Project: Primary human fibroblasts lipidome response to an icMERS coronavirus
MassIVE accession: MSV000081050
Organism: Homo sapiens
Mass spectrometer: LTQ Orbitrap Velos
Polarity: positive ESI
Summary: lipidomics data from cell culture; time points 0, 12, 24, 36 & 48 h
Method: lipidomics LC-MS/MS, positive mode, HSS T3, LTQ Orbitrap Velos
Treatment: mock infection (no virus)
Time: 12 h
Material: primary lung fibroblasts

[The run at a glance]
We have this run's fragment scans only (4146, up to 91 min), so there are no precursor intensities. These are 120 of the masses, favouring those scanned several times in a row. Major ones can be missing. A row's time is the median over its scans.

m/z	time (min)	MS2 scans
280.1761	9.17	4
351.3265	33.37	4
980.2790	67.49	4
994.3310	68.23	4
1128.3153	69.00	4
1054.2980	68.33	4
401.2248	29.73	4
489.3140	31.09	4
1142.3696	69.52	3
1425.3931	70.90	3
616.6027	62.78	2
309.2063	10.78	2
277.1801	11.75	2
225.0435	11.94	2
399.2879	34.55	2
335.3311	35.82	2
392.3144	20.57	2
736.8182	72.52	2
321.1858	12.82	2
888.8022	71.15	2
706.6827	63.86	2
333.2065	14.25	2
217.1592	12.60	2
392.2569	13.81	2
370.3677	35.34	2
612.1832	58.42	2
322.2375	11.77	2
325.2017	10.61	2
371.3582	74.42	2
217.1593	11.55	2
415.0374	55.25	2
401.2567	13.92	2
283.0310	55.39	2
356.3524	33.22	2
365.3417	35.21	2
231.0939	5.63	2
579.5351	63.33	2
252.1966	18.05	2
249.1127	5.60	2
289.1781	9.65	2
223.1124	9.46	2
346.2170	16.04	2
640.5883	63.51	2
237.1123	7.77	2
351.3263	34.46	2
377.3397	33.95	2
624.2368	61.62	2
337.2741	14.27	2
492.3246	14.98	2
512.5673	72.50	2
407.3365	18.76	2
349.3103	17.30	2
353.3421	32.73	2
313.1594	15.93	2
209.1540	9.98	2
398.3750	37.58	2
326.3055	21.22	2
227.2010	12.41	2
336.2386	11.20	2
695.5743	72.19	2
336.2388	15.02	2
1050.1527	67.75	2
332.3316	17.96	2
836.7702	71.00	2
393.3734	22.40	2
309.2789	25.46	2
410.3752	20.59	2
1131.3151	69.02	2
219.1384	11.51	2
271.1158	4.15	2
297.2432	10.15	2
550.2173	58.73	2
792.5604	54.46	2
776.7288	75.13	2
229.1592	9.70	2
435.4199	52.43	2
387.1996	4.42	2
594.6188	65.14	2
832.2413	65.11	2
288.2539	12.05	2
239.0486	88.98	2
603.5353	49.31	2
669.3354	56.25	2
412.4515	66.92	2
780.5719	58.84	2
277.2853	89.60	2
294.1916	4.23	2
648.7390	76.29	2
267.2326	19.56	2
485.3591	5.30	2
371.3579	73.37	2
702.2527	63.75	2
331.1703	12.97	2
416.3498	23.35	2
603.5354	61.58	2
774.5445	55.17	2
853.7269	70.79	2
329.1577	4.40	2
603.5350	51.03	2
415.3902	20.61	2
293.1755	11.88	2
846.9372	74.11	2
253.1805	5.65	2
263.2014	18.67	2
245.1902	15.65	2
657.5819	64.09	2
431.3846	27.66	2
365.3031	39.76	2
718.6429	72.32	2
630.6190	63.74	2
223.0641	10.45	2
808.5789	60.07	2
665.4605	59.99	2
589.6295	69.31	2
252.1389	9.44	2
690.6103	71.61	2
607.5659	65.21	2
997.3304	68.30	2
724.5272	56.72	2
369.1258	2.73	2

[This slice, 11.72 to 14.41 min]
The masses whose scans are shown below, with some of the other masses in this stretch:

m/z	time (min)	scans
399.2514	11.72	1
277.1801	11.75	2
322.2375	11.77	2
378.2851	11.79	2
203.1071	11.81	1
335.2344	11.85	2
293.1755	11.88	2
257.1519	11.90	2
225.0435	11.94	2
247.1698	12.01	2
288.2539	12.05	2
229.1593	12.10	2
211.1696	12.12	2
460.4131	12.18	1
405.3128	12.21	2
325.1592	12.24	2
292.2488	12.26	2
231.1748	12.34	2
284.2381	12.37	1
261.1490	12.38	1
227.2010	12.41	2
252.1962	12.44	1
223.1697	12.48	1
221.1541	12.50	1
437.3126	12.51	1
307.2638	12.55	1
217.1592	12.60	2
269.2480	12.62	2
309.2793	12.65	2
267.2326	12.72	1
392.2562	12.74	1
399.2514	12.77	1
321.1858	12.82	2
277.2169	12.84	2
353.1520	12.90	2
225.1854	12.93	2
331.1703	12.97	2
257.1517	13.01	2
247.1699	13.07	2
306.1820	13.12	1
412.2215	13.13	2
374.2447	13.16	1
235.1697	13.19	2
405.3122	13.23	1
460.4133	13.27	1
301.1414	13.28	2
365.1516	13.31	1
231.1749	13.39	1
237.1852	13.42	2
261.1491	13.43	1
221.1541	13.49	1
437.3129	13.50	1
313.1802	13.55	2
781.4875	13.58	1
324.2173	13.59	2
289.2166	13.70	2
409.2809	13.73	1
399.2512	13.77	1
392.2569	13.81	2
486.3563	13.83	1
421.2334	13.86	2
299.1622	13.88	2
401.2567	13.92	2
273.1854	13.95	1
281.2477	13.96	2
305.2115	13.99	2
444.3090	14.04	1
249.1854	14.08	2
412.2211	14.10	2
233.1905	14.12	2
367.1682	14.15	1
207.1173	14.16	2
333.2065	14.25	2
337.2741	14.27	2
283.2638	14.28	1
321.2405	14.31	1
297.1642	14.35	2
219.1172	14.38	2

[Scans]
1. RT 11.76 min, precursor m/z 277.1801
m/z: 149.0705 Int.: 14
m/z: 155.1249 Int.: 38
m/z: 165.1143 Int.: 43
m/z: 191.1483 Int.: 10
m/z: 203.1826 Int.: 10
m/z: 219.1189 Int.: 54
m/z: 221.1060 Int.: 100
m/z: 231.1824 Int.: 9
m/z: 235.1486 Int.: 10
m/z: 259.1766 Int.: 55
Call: Composition C17H25O3+; not identified further. This scan alone may not settle the call. Much of the strong signal is not assigned to this ion.

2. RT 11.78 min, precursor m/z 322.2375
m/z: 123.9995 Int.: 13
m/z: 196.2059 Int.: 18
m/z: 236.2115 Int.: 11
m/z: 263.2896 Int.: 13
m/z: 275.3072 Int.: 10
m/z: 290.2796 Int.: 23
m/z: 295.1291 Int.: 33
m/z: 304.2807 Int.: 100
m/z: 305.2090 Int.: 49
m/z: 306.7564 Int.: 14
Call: Best ion formula, uncertain: C19H32NO3+. Much of the strong signal is not assigned to this ion.

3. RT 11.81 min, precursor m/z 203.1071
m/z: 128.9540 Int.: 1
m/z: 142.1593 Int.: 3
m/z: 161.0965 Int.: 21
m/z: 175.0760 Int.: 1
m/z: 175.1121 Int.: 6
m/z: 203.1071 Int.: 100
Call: Best ion formula, uncertain: C13H15O2+. Confidence 0.86.
Fragment ions:
  m/z 203.1071 C13H15O2+ precursor
  m/z 175.1121 C12H15O+
  m/z 161.0965 C11H13O+

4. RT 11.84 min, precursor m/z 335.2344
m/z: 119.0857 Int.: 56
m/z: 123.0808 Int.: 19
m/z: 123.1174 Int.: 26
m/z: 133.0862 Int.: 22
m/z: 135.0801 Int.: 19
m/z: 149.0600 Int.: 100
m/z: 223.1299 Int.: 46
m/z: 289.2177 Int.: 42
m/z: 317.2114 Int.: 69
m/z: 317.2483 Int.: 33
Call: Low-mass fragments fit 133.0862 C6H13O3+, 123.1174 C9H15+, 123.0808 C8H11O+, 119.0857 C9H11+. Possible markers: 133.0862 (polyethylene glycol unit). Formula: undetermined. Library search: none.

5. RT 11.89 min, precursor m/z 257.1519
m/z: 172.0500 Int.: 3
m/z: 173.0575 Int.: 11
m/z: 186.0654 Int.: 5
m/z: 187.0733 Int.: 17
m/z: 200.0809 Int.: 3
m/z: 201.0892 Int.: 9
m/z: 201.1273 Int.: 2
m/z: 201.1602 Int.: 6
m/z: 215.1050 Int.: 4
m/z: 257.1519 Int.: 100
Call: C15H22NaO2+; most likely C15H22O2 as [M+Na]+. No structure assigned. Another ion of the same compound would help confirm this. Confidence 0.84.
Fragment ions:
  m/z 257.1519 C15H22NaO2+ precursor
  m/z 215.1050 C12H16NaO2+
  m/z 201.1273 C14H17O+
  m/z 201.0892 C11H14NaO2+
  m/z 200.0809 C11H13NaO2+•
  m/z 187.0733 C10H12NaO2+
  m/z 186.0654 C10H11NaO2+•
  m/z 173.0575 C9H10NaO2+
  m/z 172.0500 C9H9NaO2+•

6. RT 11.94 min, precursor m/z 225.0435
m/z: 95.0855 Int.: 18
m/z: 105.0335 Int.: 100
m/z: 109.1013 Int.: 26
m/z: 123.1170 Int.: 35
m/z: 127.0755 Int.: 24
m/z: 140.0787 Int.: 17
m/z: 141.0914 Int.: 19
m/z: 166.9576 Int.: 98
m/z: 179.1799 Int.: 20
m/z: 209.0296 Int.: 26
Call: Low-mass fragments fit 127.0755 C7H11O2+. Formula: undetermined. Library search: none.

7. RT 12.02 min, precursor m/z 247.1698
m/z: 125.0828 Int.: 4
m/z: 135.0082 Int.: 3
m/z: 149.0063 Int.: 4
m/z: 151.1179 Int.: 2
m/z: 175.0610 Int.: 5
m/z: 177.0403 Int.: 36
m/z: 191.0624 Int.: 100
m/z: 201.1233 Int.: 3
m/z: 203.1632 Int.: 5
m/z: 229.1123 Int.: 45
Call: Composition C16H23O2+; not identified further. This scan alone may not settle the call. Much of the strong signal is not assigned to this ion.

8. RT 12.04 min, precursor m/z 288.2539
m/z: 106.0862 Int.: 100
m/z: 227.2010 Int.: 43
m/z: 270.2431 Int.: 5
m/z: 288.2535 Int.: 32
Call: [M+H]+ of C16H33NO3; a weak lead is Lauryl diethanolamide, CCCCCCCCCCCC(=O)N(CCO)CCO or something close to it. Confidence 0.67.
Fragment ions:
  m/z 288.2535 C16H34NO3+ precursor
  m/z 270.2431 C16H32NO2+
  m/z 227.2010 C14H27O2+
  m/z 106.0862 C4H12NO2+

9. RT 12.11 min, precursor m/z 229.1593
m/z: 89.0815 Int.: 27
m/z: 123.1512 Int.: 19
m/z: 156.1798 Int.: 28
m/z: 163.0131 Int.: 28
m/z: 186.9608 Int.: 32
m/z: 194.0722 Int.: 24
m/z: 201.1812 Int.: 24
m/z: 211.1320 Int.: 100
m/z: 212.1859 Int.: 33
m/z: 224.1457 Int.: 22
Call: Composition C16H21O+; not identified further. This scan alone may not settle the call. Much of the strong signal is not assigned to this ion.

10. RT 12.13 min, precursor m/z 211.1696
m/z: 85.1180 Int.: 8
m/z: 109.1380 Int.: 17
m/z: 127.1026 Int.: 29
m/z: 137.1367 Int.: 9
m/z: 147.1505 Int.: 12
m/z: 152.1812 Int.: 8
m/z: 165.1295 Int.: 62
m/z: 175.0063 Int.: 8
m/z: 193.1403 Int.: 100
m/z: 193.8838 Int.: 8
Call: Composition C13H23O2+; not identified further. This scan alone may not settle the call. Much of the strong signal is not assigned to this ion.

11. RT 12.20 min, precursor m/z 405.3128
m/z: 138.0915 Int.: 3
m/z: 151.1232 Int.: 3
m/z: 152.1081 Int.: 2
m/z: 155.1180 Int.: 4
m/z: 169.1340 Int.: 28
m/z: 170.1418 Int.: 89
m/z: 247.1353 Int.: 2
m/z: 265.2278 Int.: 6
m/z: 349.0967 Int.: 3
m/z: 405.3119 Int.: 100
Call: Low-mass fragments fit 169.1340 C9H17N2O+. Formula candidates: C24H41N2O3+ 0.16. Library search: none.

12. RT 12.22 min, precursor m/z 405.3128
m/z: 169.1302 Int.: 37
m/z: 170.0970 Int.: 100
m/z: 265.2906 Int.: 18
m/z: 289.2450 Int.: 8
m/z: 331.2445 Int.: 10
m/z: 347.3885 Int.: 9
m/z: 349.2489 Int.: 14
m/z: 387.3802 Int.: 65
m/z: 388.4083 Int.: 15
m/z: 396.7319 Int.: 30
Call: Losses from the precursor: C4H8 to 349.2489. Low-mass fragments fit 170.0970 C12H12N+. Formula: undetermined. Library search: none.

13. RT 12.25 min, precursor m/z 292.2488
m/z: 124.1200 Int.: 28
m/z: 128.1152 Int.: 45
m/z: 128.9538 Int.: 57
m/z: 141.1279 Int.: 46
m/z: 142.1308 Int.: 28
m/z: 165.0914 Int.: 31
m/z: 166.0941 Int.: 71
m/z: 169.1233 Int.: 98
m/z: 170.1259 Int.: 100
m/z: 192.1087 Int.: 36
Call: Formula: undetermined. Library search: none.

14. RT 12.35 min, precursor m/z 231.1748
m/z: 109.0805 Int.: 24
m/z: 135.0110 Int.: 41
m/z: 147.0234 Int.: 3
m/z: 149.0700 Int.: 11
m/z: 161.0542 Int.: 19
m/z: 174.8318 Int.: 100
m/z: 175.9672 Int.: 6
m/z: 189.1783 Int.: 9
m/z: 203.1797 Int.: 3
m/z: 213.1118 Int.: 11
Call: Composition C16H23O+; not identified further. This scan alone may not settle the call. Much of the strong signal is not assigned to this ion.

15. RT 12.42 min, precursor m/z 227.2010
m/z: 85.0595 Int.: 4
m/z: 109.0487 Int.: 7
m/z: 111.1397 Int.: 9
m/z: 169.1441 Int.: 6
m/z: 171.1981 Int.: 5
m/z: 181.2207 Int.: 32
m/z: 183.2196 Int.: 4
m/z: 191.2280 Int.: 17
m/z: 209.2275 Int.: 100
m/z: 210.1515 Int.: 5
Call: Composition C14H27O2+; not identified further. This scan alone may not settle the call. Much of the strong signal is not assigned to this ion.

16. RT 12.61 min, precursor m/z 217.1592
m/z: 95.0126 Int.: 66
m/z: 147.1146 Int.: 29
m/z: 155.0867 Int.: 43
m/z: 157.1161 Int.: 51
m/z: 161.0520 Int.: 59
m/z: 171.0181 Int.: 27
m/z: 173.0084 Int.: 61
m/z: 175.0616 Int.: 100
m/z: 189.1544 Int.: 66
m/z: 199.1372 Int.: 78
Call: Composition C15H21O+; not identified further. This scan alone may not settle the call. Much of the strong signal is not assigned to this ion.

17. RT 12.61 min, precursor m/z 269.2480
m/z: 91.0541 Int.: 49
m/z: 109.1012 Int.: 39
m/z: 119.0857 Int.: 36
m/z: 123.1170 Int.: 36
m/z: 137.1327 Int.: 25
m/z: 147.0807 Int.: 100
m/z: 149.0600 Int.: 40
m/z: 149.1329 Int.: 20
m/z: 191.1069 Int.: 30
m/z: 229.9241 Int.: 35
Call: C17H33O2+; most likely C17H32O2 as [M+H]+. No structure assigned.

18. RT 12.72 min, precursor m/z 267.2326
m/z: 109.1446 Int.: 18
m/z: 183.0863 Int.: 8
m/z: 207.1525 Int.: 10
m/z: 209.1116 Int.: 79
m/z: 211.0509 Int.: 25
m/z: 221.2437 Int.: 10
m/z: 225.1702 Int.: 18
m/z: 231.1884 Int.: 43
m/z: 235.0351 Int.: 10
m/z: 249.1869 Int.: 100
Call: Best ion formula, uncertain: C17H31O2+. This scan alone may not settle the call. Much of the strong signal is not assigned to this ion.

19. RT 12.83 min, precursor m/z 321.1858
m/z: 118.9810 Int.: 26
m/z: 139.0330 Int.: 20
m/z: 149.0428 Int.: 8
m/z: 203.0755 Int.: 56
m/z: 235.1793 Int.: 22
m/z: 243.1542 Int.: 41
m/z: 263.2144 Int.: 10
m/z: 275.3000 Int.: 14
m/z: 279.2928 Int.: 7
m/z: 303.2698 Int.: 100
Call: Composition C22H25O2+; not identified further. This scan alone may not settle the call. Much of the strong signal is not assigned to this ion.

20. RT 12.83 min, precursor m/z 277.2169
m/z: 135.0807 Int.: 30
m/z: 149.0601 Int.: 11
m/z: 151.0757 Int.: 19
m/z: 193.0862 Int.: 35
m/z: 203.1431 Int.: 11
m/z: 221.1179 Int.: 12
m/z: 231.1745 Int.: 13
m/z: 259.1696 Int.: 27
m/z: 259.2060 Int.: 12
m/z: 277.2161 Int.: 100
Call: Composition C18H29O2+; not identified further. Confidence 0.96.
Fragment ions:
  m/z 277.2161 C18H29O2+ precursor
  m/z 259.2060 C18H27O+
  m/z 231.1745 C16H23O+
  m/z 203.1431 C14H19O+
  m/z 151.0757 C9H11O2+
  m/z 149.0601 C9H9O2+
  m/z 135.0807 C9H11O+

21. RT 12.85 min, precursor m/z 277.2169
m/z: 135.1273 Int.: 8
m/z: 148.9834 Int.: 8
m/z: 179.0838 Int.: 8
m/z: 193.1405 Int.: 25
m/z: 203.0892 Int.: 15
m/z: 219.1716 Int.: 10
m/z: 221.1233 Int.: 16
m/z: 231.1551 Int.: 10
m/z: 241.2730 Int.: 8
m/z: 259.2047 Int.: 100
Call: Best ion formula, uncertain: C18H29O2+. Confidence 0.83.
Fragment ions:
  m/z 259.2047 C18H27O+

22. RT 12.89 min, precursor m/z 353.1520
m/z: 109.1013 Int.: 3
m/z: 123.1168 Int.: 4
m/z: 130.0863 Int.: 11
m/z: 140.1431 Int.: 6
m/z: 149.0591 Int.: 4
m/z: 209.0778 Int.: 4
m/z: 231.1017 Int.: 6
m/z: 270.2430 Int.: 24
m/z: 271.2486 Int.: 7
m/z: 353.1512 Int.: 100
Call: Low-mass fragments fit 140.1431 C9H18N+, 130.0863 C6H12NO2+, 123.1168 C9H15+, 109.1013 C8H13+. Formula: undetermined. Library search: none.

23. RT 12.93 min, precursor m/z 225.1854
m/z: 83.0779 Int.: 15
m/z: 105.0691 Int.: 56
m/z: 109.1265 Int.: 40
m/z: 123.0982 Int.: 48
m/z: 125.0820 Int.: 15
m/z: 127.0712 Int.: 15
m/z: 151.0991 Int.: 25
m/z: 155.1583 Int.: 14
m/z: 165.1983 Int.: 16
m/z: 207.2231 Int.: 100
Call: Composition C14H25O2+; not identified further. This scan alone may not settle the call. Much of the strong signal is not assigned to this ion.

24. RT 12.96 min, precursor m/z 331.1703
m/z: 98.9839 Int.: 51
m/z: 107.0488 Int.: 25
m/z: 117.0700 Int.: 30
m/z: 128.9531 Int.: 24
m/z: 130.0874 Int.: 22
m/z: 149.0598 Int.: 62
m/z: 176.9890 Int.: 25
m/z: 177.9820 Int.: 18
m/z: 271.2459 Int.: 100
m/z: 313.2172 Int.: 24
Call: Low-mass fragments fit 117.0700 C9H9+. Formula: undetermined. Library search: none.

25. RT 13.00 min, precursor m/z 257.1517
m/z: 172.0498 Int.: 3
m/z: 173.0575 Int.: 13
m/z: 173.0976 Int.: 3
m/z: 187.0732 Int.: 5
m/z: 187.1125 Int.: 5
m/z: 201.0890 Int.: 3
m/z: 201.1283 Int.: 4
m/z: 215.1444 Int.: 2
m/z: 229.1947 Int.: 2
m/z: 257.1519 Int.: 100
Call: Best ion formula, uncertain: C15H22NaO2+. Confidence 0.51.
Fragment ions:
  m/z 257.1519 C15H22NaO2+ precursor
  m/z 201.1283 C14H17O+
  m/z 201.0890 C11H14NaO2+
  m/z 187.1125 C13H15O+
  m/z 187.0732 C10H12NaO2+
  m/z 173.0575 C9H10NaO2+
  m/z 172.0498 C9H9NaO2+•

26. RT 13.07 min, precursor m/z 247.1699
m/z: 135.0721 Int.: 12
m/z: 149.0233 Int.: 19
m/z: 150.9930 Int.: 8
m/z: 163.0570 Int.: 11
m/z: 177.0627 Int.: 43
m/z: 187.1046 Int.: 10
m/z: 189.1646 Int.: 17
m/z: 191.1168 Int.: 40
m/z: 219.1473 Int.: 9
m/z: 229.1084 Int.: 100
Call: Composition C16H23O2+; not identified further. This scan alone may not settle the call. Much of the strong signal is not assigned to this ion.

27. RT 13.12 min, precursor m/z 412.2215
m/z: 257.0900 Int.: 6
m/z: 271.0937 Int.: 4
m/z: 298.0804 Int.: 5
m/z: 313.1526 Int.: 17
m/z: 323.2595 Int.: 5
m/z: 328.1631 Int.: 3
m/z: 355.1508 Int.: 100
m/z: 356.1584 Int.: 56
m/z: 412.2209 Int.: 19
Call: Best ion formula, uncertain: C21H31N3NaO4+. Another ion of the same compound would help confirm this. Confidence 0.79.
Fragment ions:
  m/z 412.2209 C21H31N3NaO4+ precursor
  m/z 356.1584 C17H23N3NaO4+
  m/z 355.1508 C17H22N3NaO4+•
  m/z 313.1526 C16H22N2NaO3+
  m/z 298.0804 C13H13N3NaO4+
  m/z 257.0900 C12H14N2NaO3+

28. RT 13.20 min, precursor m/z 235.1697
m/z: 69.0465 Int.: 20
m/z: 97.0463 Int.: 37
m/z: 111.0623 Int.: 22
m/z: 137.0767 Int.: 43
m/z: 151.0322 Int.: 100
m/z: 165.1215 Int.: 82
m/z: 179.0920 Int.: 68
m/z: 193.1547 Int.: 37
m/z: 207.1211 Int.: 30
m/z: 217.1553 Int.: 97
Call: Composition C15H23O2+; not identified further. This scan alone may not settle the call. Much of the strong signal is not assigned to this ion.

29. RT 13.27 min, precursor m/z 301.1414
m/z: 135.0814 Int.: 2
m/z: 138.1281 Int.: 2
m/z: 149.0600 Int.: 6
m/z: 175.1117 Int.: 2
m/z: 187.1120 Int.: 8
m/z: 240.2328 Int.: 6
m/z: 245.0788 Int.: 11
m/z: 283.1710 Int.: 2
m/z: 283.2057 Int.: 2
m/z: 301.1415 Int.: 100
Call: Composition C16H22NaO4+; not identified further. This scan alone may not settle the call. Confidence 0.91.
Fragment ions:
  m/z 301.1415 C16H22NaO4+ precursor
  m/z 245.0788 C12H14NaO4+
  m/z 187.1120 C13H15O+
  m/z 175.1117 C12H15O+
  m/z 149.0600 C9H9O2+
  m/z 135.0814 C9H11O+
Structure candidates for C16H22O4 [M+Na]+, most likely first:
  31% Dibutyl phthalate, CCCCOC(=O)c1ccccc1C(=O)OCCCC
  69% something else

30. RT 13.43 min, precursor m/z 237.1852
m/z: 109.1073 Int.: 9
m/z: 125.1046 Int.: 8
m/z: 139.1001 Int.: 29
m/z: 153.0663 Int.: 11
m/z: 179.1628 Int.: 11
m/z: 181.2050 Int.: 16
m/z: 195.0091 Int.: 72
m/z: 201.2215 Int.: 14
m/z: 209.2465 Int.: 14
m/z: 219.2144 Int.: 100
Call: Best ion formula, uncertain: C15H25O2+. This scan alone may not settle the call. Much of the strong signal is not assigned to this ion.

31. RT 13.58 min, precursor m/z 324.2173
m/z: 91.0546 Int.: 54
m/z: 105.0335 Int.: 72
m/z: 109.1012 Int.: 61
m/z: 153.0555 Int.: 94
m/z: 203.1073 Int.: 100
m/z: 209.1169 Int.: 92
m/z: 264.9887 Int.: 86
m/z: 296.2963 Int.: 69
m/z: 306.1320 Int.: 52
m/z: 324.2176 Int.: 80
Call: Best ion formula, uncertain: C18H30NO4+.

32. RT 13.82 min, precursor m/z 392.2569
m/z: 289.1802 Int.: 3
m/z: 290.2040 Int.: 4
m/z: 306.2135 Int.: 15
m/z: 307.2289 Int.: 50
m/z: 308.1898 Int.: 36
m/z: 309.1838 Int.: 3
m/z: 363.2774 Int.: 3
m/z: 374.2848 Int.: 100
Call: Best ion formula, uncertain: C21H34N3O4+. This scan alone may not settle the call. Much of the strong signal is not assigned to this ion.

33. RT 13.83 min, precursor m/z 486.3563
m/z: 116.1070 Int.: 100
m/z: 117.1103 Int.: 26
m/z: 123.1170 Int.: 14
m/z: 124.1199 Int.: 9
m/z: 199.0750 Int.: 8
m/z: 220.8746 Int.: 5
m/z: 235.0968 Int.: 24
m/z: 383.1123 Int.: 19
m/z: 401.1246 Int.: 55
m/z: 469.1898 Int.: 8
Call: Low-mass fragments fit 123.1170 C9H15+, 116.1070 C6H14NO+. Formula: undetermined. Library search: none.

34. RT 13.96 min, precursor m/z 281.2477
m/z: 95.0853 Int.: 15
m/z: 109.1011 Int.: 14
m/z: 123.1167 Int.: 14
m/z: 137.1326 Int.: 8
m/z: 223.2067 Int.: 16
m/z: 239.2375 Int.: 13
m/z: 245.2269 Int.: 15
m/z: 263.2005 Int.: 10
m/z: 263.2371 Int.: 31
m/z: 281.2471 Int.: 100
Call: Composition C18H33O2+; not identified further. Confidence 0.99.
Fragment ions:
  m/z 281.2471 C18H33O2+ precursor
  m/z 263.2371 C18H31O+
  m/z 245.2269 C18H29+
  m/z 239.2375 C16H31O+
  m/z 223.2067 C15H27O+
  m/z 137.1326 C10H17+
  m/z 123.1167 C9H15+
  m/z 109.1011 C8H13+
  m/z 95.0853 C7H11+

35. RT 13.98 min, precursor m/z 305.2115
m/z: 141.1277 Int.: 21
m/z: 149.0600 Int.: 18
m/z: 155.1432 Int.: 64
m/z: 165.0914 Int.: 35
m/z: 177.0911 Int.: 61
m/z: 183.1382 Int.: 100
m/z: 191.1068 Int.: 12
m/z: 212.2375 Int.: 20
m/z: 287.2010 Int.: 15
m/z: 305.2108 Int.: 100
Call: Composition C19H29O3+; not identified further. Confidence 0.99.
Fragment ions:
  m/z 305.2108 C19H29O3+ precursor
  m/z 287.2010 C19H27O2+
  m/z 191.1068 C12H15O2+
  m/z 183.1382 C11H19O2+
  m/z 177.0911 C11H13O2+
  m/z 165.0914 C10H13O2+
  m/z 155.1432 C10H19O+
  m/z 149.0600 C9H9O2+
  m/z 141.1277 C9H17O+

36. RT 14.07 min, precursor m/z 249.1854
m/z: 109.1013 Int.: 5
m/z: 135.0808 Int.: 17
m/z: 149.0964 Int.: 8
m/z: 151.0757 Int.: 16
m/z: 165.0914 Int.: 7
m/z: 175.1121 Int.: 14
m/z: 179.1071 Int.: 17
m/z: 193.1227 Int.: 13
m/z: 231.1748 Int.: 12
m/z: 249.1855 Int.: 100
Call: C16H25O2+; most likely C16H24O2 as [M+H]+. No structure assigned. Confidence 0.97.
Fragment ions:
  m/z 249.1855 C16H25O2+ precursor
  m/z 231.1748 C16H23O+
  m/z 193.1227 C12H17O2+
  m/z 179.1071 C11H15O2+
  m/z 175.1121 C12H15O+
  m/z 165.0914 C10H13O2+
  m/z 151.0757 C9H11O2+
  m/z 149.0964 C10H13O+
  m/z 135.0808 C9H11O+
  m/z 109.1013 C8H13+

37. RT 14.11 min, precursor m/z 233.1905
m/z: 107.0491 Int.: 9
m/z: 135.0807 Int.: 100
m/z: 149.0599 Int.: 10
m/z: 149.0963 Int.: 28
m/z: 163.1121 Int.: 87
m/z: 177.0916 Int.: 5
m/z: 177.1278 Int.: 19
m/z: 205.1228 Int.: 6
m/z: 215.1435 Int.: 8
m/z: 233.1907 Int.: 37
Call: Composition C16H25O+; not identified further. Confidence 1.00.
Fragment ions:
  m/z 233.1907 C16H25O+ precursor
  m/z 177.1278 C12H17O+
  m/z 163.1121 C11H15O+
  m/z 149.0963 C10H13O+
  m/z 135.0807 C9H11O+
  m/z 107.0491 C7H7O+
Structure candidates for C16H24O [M+H]+, most likely first:
  6% 6-ethoxy-1,1,4,4-tetramethyl-2,3-dihydronaphthalene, CCOc1ccc2c(c1)C(C)(C)CCC2(C)C
  5% 3-ethyl-5,5,8,8-tetramethyl-6,7-dihydronaphthalen-2-ol, CCc1cc2c(cc1O)C(C)(C)CCC2(C)C
  89% something else

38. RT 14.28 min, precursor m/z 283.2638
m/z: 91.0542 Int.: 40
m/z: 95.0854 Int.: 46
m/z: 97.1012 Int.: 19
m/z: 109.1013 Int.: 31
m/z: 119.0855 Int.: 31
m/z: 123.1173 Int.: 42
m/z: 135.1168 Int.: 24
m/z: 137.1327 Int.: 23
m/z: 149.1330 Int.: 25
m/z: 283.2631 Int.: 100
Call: Composition C18H35O2+; not identified further. Confidence 0.99.
Fragment ions:
  m/z 283.2631 C18H35O2+ precursor
  m/z 149.1330 C11H17+
  m/z 137.1327 C10H17+
  m/z 135.1168 C10H15+
  m/z 123.1173 C9H15+
  m/z 119.0855 C9H11+
  m/z 109.1013 C8H13+
  m/z 97.1012 C7H13+
  m/z 95.0854 C7H11+
  m/z 91.0542 C7H7+

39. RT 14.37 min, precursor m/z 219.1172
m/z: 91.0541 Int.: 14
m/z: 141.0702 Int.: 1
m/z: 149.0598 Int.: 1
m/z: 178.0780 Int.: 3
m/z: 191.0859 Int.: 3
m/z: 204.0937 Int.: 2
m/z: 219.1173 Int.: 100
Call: Best ion formula, uncertain: C17H15+. Confidence 0.51.
Fragment ions:
  m/z 219.1173 C17H15+ precursor
  m/z 204.0937 C16H12+•
  m/z 191.0859 C15H11+
  m/z 178.0780 C14H10+•
  m/z 141.0702 C11H9+
  m/z 91.0541 C7H7+

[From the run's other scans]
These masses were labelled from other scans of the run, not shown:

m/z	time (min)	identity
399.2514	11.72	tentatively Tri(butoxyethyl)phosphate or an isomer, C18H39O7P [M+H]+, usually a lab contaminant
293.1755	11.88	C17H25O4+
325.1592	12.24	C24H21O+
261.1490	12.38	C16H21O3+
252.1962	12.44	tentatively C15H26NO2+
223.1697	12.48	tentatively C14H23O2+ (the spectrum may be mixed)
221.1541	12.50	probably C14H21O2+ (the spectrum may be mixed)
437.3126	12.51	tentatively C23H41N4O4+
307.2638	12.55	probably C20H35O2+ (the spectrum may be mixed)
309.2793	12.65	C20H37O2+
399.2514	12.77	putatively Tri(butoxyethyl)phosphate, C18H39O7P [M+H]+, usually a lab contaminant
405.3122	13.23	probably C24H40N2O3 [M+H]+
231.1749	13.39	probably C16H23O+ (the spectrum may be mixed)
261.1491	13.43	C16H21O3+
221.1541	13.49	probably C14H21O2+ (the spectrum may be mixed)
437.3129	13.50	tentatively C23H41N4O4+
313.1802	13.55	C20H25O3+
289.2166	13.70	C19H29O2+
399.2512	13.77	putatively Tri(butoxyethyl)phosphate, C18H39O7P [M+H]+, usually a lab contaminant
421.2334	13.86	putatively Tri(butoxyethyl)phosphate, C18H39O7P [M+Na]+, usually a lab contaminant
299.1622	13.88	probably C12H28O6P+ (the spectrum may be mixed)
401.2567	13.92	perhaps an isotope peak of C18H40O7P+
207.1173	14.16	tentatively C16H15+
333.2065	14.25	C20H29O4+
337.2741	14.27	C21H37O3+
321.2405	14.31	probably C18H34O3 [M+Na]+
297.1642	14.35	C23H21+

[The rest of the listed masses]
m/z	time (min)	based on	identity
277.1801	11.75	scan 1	probably C17H25O3+ (the spectrum may be mixed)
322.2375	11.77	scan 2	tentatively C19H32NO3+ (the spectrum may be mixed)
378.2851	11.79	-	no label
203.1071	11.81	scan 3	tentatively C13H15O2+
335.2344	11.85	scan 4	no label
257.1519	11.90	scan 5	probably C15H22O2 [M+Na]+
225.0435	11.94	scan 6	no label
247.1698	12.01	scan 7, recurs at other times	probably C16H23O2+ (the spectrum may be mixed) (perhaps background, or a peak's tail)
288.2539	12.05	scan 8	tentatively Lauryl diethanolamide or an isomer, C16H33NO3 [M+H]+, usually a lab contaminant
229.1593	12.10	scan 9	probably C16H21O+ (the spectrum may be mixed)
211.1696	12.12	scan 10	probably C13H23O2+ (the spectrum may be mixed)
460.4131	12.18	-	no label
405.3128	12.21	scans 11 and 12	no label
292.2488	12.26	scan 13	no label
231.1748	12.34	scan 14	probably C16H23O+ (the spectrum may be mixed)
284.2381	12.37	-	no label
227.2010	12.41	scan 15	probably C14H27O2+ (the spectrum may be mixed)
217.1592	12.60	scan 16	probably C15H21O+ (the spectrum may be mixed)
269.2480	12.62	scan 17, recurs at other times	probably C17H32O2 [M+H]+ (perhaps background, or a peak's tail)
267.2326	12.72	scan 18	tentatively C17H31O2+ (the spectrum may be mixed)
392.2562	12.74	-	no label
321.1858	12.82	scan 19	probably C22H25O2+ (the spectrum may be mixed)
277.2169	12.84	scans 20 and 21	C18H29O2+
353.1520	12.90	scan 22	no label
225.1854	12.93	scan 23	probably C14H25O2+ (the spectrum may be mixed)
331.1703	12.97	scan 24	no label
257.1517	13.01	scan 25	tentatively C15H22NaO2+
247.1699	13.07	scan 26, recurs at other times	probably C16H23O2+ (the spectrum may be mixed) (perhaps background, or a peak's tail)
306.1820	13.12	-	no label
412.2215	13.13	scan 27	tentatively C21H31N3NaO4+
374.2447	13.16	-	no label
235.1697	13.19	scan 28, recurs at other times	probably C15H23O2+ (the spectrum may be mixed) (perhaps background, or a peak's tail)
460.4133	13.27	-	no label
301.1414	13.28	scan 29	probably C16H22NaO4+
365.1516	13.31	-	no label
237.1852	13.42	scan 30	tentatively C15H25O2+ (the spectrum may be mixed)
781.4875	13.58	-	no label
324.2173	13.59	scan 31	tentatively C18H30NO4+
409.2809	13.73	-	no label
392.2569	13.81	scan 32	tentatively C21H34N3O4+ (the spectrum may be mixed)
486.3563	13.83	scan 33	no label
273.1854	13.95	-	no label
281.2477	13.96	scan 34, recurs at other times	C18H33O2+ (perhaps background, or a peak's tail)
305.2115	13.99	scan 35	C19H29O3+
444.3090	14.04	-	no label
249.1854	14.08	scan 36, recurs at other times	probably C16H24O2 [M+H]+ (perhaps background, or a peak's tail)
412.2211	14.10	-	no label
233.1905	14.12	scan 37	C16H25O+
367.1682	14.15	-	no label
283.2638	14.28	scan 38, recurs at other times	C18H35O2+ (perhaps background, or a peak's tail)
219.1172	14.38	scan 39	tentatively C17H15+